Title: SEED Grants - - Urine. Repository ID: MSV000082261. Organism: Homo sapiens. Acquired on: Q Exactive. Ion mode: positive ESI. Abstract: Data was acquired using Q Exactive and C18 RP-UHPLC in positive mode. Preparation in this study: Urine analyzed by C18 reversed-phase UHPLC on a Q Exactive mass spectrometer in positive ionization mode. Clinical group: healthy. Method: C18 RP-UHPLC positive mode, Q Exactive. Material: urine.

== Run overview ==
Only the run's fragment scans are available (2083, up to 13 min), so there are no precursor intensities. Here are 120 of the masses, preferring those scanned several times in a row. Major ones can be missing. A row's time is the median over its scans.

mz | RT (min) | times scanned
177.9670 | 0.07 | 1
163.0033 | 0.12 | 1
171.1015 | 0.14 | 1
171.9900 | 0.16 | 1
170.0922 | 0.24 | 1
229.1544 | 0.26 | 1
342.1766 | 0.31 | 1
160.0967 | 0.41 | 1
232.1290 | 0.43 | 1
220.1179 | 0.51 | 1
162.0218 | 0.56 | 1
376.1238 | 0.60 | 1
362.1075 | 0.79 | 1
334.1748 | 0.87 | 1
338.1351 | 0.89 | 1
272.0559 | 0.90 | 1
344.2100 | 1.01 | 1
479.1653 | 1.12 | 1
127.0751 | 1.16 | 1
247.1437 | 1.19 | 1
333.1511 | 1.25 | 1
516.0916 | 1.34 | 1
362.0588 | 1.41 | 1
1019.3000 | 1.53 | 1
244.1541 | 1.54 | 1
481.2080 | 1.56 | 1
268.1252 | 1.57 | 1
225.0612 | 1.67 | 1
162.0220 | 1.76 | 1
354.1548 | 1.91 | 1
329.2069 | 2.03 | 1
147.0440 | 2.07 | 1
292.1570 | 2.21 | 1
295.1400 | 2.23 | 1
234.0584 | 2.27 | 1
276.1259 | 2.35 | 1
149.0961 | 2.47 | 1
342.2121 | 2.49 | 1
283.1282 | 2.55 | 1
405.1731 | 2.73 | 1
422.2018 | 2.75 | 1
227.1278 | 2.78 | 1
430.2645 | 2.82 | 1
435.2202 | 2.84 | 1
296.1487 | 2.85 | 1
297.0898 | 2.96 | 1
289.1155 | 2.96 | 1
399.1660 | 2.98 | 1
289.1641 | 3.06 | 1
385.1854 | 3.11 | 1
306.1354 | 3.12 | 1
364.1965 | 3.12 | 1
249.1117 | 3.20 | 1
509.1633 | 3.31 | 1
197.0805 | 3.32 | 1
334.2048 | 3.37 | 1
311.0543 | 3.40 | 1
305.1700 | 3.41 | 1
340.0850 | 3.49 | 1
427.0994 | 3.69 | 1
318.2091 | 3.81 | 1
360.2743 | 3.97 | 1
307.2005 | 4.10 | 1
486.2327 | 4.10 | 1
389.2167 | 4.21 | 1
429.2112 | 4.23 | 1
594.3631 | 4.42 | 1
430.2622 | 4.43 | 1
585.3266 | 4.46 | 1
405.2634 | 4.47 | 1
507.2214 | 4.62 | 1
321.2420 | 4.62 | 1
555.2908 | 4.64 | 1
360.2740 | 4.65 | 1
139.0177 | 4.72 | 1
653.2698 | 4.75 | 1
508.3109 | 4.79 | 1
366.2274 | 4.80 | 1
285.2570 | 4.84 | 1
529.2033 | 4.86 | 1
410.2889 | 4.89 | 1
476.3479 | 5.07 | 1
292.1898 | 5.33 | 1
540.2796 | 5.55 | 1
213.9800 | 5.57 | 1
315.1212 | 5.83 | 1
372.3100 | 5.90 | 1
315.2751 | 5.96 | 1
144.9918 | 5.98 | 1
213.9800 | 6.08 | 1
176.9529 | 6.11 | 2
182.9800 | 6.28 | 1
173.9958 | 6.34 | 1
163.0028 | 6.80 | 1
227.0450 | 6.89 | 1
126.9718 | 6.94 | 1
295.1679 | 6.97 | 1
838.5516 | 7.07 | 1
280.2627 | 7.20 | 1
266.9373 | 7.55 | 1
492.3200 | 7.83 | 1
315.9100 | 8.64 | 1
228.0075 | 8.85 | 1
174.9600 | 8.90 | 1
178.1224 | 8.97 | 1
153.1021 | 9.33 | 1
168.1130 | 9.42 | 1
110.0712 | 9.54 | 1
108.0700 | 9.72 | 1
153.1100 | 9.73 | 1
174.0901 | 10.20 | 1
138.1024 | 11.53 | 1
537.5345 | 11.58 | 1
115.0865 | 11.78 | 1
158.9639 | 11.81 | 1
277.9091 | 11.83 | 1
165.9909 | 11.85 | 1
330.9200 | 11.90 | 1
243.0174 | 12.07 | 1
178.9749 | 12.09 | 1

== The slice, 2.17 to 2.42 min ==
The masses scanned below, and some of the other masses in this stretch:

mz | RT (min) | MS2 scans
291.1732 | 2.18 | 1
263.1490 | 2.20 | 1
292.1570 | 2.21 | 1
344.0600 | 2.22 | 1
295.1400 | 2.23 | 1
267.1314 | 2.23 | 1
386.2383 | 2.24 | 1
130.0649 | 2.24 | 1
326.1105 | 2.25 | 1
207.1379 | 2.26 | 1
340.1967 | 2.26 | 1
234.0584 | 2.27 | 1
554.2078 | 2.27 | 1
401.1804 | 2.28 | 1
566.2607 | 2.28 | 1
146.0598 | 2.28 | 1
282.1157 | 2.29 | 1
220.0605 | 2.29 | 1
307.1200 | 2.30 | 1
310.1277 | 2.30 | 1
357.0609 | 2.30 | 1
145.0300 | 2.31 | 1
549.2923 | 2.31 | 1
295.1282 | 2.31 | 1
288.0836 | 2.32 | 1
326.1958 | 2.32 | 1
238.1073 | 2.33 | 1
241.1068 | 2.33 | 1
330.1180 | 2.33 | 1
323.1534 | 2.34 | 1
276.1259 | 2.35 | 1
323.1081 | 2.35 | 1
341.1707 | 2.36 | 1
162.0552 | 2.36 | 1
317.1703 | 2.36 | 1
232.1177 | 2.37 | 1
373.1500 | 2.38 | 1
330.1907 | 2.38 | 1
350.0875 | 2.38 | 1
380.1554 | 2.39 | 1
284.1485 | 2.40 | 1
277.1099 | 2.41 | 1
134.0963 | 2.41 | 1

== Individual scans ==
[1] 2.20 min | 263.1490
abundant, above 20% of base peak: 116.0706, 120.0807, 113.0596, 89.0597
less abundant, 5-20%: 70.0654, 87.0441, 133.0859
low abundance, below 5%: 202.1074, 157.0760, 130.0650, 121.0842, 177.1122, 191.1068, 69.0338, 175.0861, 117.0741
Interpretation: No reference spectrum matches. Formula: undetermined. By mass alone: 133.0859 C6H13O3+, 120.0807 C8H10N+, 116.0706 C5H10NO2+, 113.0596 C6H9O2+, 89.0597 C4H9O2+, 87.0441 C4H7O2+, 70.0654 C4H8N+.

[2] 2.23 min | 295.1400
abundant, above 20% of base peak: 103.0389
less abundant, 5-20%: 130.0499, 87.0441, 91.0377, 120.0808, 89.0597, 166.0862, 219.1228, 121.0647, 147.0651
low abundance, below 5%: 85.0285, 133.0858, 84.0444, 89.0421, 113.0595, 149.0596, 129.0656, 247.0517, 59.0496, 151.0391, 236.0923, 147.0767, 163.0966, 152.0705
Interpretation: C12H23O8+; most likely C12H22O8 as [M+H]+. No structure assigned.
Peaks:
  m/z 85.0285 C4H5O2+
  m/z 87.0441 C4H7O2+
  m/z 89.0597 C4H9O2+
  m/z 103.0389 C4H7O3+
  m/z 121.0647 C8H9O+
  m/z 133.0858 C6H13O3+
  m/z 147.0651 C6H11O4+
  m/z 219.1228 C10H19O5+ loss of C2H4O3

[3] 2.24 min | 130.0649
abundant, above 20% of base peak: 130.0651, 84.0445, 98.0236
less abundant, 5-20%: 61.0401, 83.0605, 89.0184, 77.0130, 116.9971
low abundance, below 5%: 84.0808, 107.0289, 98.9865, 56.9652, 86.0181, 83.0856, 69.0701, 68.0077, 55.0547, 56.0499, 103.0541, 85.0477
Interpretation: Composition C9H8N+; not identified further. Possibly formed in the source. Much of the strong signal is not assigned to this ion.

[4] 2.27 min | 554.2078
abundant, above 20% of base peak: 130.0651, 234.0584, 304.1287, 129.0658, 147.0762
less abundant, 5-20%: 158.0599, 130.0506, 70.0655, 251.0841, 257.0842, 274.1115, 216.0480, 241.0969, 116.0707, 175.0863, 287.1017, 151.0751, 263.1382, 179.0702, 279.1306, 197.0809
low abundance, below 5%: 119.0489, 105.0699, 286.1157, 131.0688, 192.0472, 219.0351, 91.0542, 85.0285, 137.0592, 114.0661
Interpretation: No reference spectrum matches. Formula: undetermined. By mass alone: 147.0762 C5H11N2O3+, 130.0651 C9H8N+, 129.0658 C5H9N2O2+, 116.0707 C5H10NO2+, 70.0655 C4H8N+.

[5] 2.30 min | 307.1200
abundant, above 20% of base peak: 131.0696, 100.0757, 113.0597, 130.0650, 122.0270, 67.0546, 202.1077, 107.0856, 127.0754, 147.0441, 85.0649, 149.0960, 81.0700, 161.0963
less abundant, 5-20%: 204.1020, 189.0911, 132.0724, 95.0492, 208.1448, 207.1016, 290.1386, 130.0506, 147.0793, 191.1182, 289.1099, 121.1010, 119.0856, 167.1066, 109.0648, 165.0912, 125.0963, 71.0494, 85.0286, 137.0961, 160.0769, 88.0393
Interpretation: Tentative composition C16H19O6+.
Peaks:
  m/z 67.0546 C5H7+
  m/z 71.0494 C4H7O+
  m/z 81.0700 C6H9+
  m/z 85.0286 C4H5O2+
  m/z 85.0649 C5H9O+
  m/z 95.0492 C6H7O+
  m/z 107.0856 C8H11+
  m/z 109.0648 C7H9O+
  m/z 113.0597 C6H9O2+
  m/z 119.0856 C9H11+
  m/z 121.1010 C9H13+
  m/z 125.0963 C8H13O+
  m/z 127.0754 C7H11O2+
  m/z 131.0696 C6H11O3+
  m/z 137.0961 C9H13O+
  m/z 147.0441 C9H7O2+
  m/z 149.0960 C10H13O+
  m/z 161.0963 C11H13O+
  m/z 165.0912 C10H13O2+
  m/z 167.1066 C10H15O2+
  m/z 189.0911 C12H13O2+
  m/z 207.1016 C12H15O3+

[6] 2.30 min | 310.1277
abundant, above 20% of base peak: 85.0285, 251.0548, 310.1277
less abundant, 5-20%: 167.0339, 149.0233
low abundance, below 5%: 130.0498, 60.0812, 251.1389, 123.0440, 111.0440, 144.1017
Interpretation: Composition C15H20NO6+; not identified further.
Peaks:
  m/z 85.0285 C4H5O2+
  m/z 130.0498 C5H8NO3+
  m/z 149.0233 C8H5O3+
  m/z 167.0339 C8H7O4+
  m/z 251.0548 C12H11O6+ loss of C3H9N
  m/z 310.1277 C15H20NO6+ (precursor)

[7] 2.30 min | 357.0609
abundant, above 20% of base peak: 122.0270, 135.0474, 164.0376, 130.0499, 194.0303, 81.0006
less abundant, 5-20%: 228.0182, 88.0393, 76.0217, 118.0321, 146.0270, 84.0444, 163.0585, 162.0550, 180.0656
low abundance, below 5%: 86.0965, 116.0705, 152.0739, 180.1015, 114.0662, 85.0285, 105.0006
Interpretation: C11H21N2O5S3+; most likely C11H20N2O5S3 as [M+H]+. No structure assigned. Likely class: Carboxylic acids and derivatives.
Chance of each structure for C11H20N2O5S3 [M+H]+:
  0.16 CC(=O)NC(CSC(=S)NCCCCS(C)(=O)=O)C(=O)O (in silico)
  0.84 not listed
Peaks:
  m/z 76.0217 C2H6NS+
  m/z 81.0006 CH5O2S+
  m/z 84.0444 C4H6NO+
  m/z 86.0965 C5H12N+
  m/z 88.0393 C3H6NO2+
  m/z 118.0321 C4H8NOS+
  m/z 122.0270 C3H8NO2S+
  m/z 130.0499 C5H8NO3+
  m/z 135.0474 C5H11O2S+
  m/z 146.0270 C5H8NO2S+
  m/z 162.0550 C9H8NO2+
  m/z 163.0585 C10H11S+
  m/z 164.0376 C5H10NO3S+
  m/z 180.0656 C9H10NO3+
  m/z 194.0303 C6H12NO2S2+
  m/z 228.0182 C6H14NO2S3+

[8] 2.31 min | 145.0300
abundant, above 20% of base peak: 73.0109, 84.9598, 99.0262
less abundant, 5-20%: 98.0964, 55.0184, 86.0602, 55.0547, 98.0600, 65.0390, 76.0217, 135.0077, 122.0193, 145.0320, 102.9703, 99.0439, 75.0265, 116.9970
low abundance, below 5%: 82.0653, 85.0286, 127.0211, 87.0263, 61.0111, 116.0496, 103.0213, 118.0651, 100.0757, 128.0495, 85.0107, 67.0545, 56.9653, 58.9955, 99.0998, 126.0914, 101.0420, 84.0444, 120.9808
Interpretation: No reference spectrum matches. Formula: undetermined. By mass alone: 99.0439 C5H7O2+, 98.0600 C5H8NO+, 65.0390 C5H5+.

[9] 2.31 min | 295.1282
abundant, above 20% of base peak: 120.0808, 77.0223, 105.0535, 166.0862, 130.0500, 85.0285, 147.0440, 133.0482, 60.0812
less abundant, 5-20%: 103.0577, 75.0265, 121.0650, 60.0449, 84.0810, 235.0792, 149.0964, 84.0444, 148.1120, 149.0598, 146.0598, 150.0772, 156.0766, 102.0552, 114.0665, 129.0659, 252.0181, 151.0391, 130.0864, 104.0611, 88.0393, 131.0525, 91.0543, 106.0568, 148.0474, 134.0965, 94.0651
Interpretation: C14H19N2O5+; most likely C14H18N2O5 as [M+H]+. No structure assigned. This scan alone may not settle the call.
Chance of each structure for C14H18N2O5 [M+H]+:
  0.26 Glutamylphenylalanine, NC(CCC(=O)NC(Cc1ccccc1)C(=O)O)C(=O)O
  0.09 NC(=O)CCC(NC(Cc1ccccc1)C(=O)O)C(=O)O
  0.65 not listed
Peaks:
  m/z 60.0449 C2H6NO+
  m/z 60.0812 C3H10N+
  m/z 84.0444 C4H6NO+
  m/z 84.0810 C5H10N+
  m/z 85.0285 C4H5O2+
  m/z 88.0393 C3H6NO2+
  m/z 91.0543 C7H7+
  m/z 94.0651 C6H8N+
  m/z 102.0552 C4H8NO2+
  m/z 120.0808 C8H10N+
  m/z 121.0650 C8H9O+
  m/z 129.0659 C5H9N2O2+
  m/z 130.0500 C5H8NO3+
  m/z 130.0864 C6H12NO2+
  m/z 134.0965 C9H12N+
  m/z 146.0598 C9H8NO+
  m/z 147.0440 C9H7O2+
  m/z 148.1120 C10H14N+
  m/z 149.0598 C9H9O2+
  m/z 149.0964 C10H13O+
  m/z 151.0391 C8H7O3+
  m/z 166.0862 C9H12NO2+

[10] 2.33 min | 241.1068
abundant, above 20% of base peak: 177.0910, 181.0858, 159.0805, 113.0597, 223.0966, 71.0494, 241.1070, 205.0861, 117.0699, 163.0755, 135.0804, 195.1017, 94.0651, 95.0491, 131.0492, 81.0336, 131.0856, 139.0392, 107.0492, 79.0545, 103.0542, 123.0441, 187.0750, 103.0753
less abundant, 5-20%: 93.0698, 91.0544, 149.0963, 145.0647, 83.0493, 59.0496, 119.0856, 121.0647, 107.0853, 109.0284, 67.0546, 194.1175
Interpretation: Composition C12H17O5+; not identified further.
Peaks:
  m/z 59.0496 C3H7O+
  m/z 67.0546 C5H7+
  m/z 71.0494 C4H7O+
  m/z 79.0545 C6H7+
  m/z 81.0336 C5H5O+
  m/z 83.0493 C5H7O+
  m/z 91.0544 C7H7+
  m/z 93.0698 C7H9+
  m/z 95.0491 C6H7O+
  m/z 103.0542 C8H7+
  m/z 103.0753 C5H11O2+
  m/z 107.0492 C7H7O+
  m/z 107.0853 C8H11+
  m/z 109.0284 C6H5O2+
  m/z 113.0597 C6H9O2+
  m/z 117.0699 C9H9+
  m/z 119.0856 C9H11+
  m/z 121.0647 C8H9O+
  m/z 123.0441 C7H7O2+
  m/z 131.0492 C9H7O+
  m/z 131.0856 C10H11+
  m/z 135.0804 C9H11O+
  m/z 139.0392 C7H7O3+
  m/z 145.0647 C10H9O+
  m/z 149.0963 C10H13O+ loss of C2H4O4
  m/z 159.0805 C11H11O+
  m/z 163.0755 C10H11O2+ loss of C2H6O3
  m/z 177.0910 C11H13O2+ loss of CH2O2 + H2O
  m/z 181.0858 C10H13O3+ loss of C2H4O2
  m/z 187.0750 C12H11O2+ loss of 3 H2O
  m/z 195.1017 C11H15O3+ loss of CH2O2
  m/z 205.0861 C12H13O3+ loss of 2 H2O
  m/z 223.0966 C12H15O4+ loss of H2O
  m/z 241.1070 C12H17O5+ (precursor)

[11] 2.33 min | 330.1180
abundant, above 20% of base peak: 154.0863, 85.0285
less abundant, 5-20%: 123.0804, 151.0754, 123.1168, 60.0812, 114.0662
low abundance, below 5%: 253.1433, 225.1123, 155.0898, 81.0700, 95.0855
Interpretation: Tentative composition C14H20NO8+.
Peaks:
  m/z 60.0812 C3H10N+
  m/z 85.0285 C4H5O2+
  m/z 123.0804 C8H11O+
  m/z 123.1168 C9H15+
  m/z 151.0754 C9H11O2+
  m/z 154.0863 C8H12NO2+
  m/z 225.1123 C12H17O4+

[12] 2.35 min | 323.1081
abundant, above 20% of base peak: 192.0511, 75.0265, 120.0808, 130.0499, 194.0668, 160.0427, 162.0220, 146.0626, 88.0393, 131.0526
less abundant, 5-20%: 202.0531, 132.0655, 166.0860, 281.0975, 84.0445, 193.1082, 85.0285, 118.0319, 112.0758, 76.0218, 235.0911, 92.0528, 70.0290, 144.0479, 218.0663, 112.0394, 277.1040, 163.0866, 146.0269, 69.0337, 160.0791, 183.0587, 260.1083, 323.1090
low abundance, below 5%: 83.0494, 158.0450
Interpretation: C12H23N2O4S2+; most likely C12H22N2O4S2 as [M+H]+. No structure assigned.
Chance of each structure for C12H22N2O4S2 [M+H]+:
  0.13 CSCCNC(=O)CC(C)SCC(NC(C)=O)C(=O)O (in silico)
  0.87 not listed
Peaks:
  m/z 69.0337 C4H5O+
  m/z 70.0290 C3H4NO+
  m/z 75.0265 C3H7S+
  m/z 76.0218 C2H6NS+
  m/z 83.0494 C5H7O+
  m/z 84.0445 C4H6NO+
  m/z 85.0285 C4H5O2+
  m/z 88.0393 C3H6NO2+
  m/z 92.0528 C3H10NS+
  m/z 112.0394 C5H6NO2+
  m/z 112.0758 C6H10NO+
  m/z 118.0319 C4H8NOS+
  m/z 120.0808 C8H10N+
  m/z 130.0499 C5H8NO3+
  m/z 132.0655 C5H10NO3+
  m/z 144.0479 C6H10NOS+
  m/z 146.0269 C5H8NO2S+
  m/z 146.0626 C6H12NOS+
  m/z 158.0450 C6H8NO4+
  m/z 160.0427 C6H10NO2S+
  m/z 160.0791 C7H14NOS+
  m/z 162.0220 C5H8NO3S+
  m/z 163.0866 C9H11N2O+
  m/z 166.0860 C9H12NO2+
  m/z 183.0587 C8H11N2OS+
  m/z 192.0511 C7H14NOS2+
  m/z 193.1082 C9H21S2+
  m/z 194.0668 C7H16NOS2+
  m/z 202.0531 C8H12NO3S+
  m/z 218.0663 C9H16NOS2+
  m/z 277.1040 C11H21N2O2S2+ loss of CH2O2
  m/z 323.1090 C12H23N2O4S2+ (precursor)

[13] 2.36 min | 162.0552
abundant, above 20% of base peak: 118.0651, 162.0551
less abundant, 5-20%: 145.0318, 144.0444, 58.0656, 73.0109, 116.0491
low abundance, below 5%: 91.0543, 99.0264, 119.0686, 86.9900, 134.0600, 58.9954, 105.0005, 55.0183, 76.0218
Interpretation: Composition C9H8NO2+; not identified further.
Peaks:
  m/z 91.0543 C7H7+ loss of C2HNO2
  m/z 116.0491 C8H6N+ loss of CH2O2
  m/z 118.0651 C8H8N+ loss of CO2
  m/z 144.0444 C9H6NO+ loss of H2O
  m/z 162.0551 C9H8NO2+ (precursor)

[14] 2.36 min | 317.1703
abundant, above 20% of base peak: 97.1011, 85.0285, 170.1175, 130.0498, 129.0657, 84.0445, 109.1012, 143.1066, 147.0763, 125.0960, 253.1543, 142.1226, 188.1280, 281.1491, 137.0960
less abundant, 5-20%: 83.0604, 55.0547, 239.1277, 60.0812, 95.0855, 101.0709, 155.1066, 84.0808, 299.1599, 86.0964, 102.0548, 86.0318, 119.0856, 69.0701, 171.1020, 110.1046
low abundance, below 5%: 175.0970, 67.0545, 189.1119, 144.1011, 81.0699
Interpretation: C14H25N2O6+; most likely C14H24N2O6 as [M+H]+. No structure assigned. Likely class: Carboxylic acids and derivatives.
Peaks:
  m/z 55.0547 C4H7+
  m/z 60.0812 C3H10N+
  m/z 67.0545 C5H7+
  m/z 69.0701 C5H9+
  m/z 81.0699 C6H9+
  m/z 83.0604 C4H7N2+
  m/z 84.0445 C4H6NO+
  m/z 84.0808 C5H10N+
  m/z 85.0285 C4H5O2+
  m/z 86.0964 C5H12N+
  m/z 95.0855 C7H11+
  m/z 97.1011 C7H13+
  m/z 101.0709 C4H9N2O+
  m/z 102.0548 C4H8NO2+
  m/z 109.1012 C8H13+
  m/z 119.0856 C9H11+
  m/z 125.0960 C8H13O+
  m/z 129.0657 C5H9N2O2+
  m/z 130.0498 C5H8NO3+
  m/z 137.0960 C9H13O+
  m/z 142.1226 C8H16NO+
  m/z 143.1066 C8H15O2+
  m/z 144.1011 C7H14NO2+
  m/z 147.0763 C5H11N2O3+
  m/z 155.1066 C9H15O2+
  m/z 170.1175 C9H16NO2+
  m/z 171.1020 C9H15O3+
  m/z 175.0970 C8H15O4+
  m/z 188.1280 C9H18NO3+
  m/z 189.1119 C9H17O4+
  m/z 239.1277 C13H19O4+ loss of CH6N2O2
  m/z 253.1543 C13H21N2O3+ loss of CH2O2 + H2O
  m/z 281.1491 C14H21N2O4+ loss of 2 H2O
  m/z 299.1599 C14H23N2O5+ loss of H2O

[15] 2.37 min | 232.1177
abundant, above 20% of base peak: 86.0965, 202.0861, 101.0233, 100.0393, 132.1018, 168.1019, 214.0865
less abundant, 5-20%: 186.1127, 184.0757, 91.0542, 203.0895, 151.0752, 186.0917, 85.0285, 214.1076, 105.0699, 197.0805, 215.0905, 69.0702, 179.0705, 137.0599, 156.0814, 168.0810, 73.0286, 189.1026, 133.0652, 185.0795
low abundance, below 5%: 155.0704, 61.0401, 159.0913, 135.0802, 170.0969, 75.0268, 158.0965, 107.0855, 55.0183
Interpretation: C10H18NO5+; most likely C10H17NO5 as [M+H]+. No structure assigned. Likely class: Carboxylic acids and derivatives.
Chance of each structure for C10H17NO5 [M+H]+:
  0.29 2-(3-carboxypropanoylamino)-3-methylpentanoic acid, CCC(C)C(NC(=O)CCC(=O)O)C(=O)O
  0.10 N-succinyl-leucine, CC(C)CC(NC(=O)CCC(=O)O)C(=O)O
  0.61 not listed
Peaks:
  m/z 69.0702 C5H9+
  m/z 73.0286 C3H5O2+
  m/z 85.0285 C4H5O2+
  m/z 86.0965 C5H12N+
  m/z 91.0542 C7H7+
  m/z 100.0393 C4H6NO2+
  m/z 101.0233 C4H5O3+
  m/z 105.0699 C8H9+
  m/z 132.1018 C6H14NO2+
  m/z 133.0652 C9H9O+
  m/z 137.0599 C8H9O2+
  m/z 151.0752 C9H11O2+
  m/z 155.0704 C8H11O3+ loss of C2H7NO2
  m/z 168.1019 C9H14NO2+ loss of CH2O2 + H2O
  m/z 179.0705 C10H11O3+ loss of 2 H2O + NH3
  m/z 186.1127 C9H16NO3+ loss of CH2O2
  m/z 197.0805 C10H13O4+ loss of H2O + NH3
  m/z 214.1076 C10H16NO4+ loss of H2O

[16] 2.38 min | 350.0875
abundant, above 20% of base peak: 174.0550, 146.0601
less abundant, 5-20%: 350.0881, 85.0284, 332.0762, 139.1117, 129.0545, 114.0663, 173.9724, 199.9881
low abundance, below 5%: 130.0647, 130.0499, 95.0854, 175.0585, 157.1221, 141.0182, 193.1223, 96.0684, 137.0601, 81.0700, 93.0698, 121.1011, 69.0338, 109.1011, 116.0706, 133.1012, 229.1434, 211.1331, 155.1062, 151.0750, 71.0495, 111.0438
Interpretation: C16H16NO8+; most likely C16H15NO8 as [M+H]+. No structure assigned.
Peaks:
  m/z 85.0284 C4H5O2+
  m/z 95.0854 C7H11+
  m/z 129.0545 C6H9O3+
  m/z 130.0499 C5H8NO3+
  m/z 130.0647 C9H8N+
  m/z 141.0182 C6H5O4+
  m/z 146.0601 C9H8NO+
  m/z 174.0550 C10H8NO2+
  m/z 332.0762 C16H14NO7+ loss of H2O
  m/z 350.0881 C16H16NO8+ (precursor)

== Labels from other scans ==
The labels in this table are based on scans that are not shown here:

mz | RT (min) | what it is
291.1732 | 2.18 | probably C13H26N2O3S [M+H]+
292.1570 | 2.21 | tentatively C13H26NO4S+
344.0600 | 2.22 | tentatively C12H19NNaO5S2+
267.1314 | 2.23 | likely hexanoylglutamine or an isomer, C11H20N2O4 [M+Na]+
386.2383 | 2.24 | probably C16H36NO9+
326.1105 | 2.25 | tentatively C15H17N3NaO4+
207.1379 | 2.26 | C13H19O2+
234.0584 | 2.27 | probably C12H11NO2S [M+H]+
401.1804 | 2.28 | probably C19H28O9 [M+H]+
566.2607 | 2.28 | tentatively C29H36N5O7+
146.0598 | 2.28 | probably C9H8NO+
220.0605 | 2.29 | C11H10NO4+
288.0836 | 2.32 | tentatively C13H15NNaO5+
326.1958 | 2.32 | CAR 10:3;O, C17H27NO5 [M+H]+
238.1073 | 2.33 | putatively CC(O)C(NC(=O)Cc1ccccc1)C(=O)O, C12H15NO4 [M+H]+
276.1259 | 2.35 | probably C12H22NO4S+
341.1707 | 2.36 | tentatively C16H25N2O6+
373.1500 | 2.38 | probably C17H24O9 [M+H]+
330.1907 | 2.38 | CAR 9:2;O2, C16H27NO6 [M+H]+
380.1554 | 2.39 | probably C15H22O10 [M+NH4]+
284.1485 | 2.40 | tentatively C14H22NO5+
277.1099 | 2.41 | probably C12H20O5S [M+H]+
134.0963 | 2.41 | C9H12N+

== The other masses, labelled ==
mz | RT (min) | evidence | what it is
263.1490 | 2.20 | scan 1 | no label
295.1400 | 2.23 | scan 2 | probably C12H22O8 [M+H]+
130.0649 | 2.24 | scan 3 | probably C9H8N+ (the spectrum may be mixed)
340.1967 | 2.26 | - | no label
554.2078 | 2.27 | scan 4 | no label
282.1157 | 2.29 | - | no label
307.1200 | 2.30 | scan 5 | tentatively C16H19O6+
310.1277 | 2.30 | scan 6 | C15H20NO6+
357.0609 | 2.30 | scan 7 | probably C11H20N2O5S3 [M+H]+
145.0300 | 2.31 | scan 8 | no label
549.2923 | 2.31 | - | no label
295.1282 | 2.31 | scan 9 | probably C14H18N2O5 [M+H]+
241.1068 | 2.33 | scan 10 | C12H17O5+
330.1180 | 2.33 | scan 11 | tentatively C14H20NO8+
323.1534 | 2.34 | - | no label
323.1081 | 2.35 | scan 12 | probably C12H22N2O4S2 [M+H]+
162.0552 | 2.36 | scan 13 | C9H8NO2+
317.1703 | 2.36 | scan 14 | probably C14H24N2O6 [M+H]+
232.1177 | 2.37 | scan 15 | probably C10H17NO5 [M+H]+
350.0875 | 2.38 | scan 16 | probably C16H15NO8 [M+H]+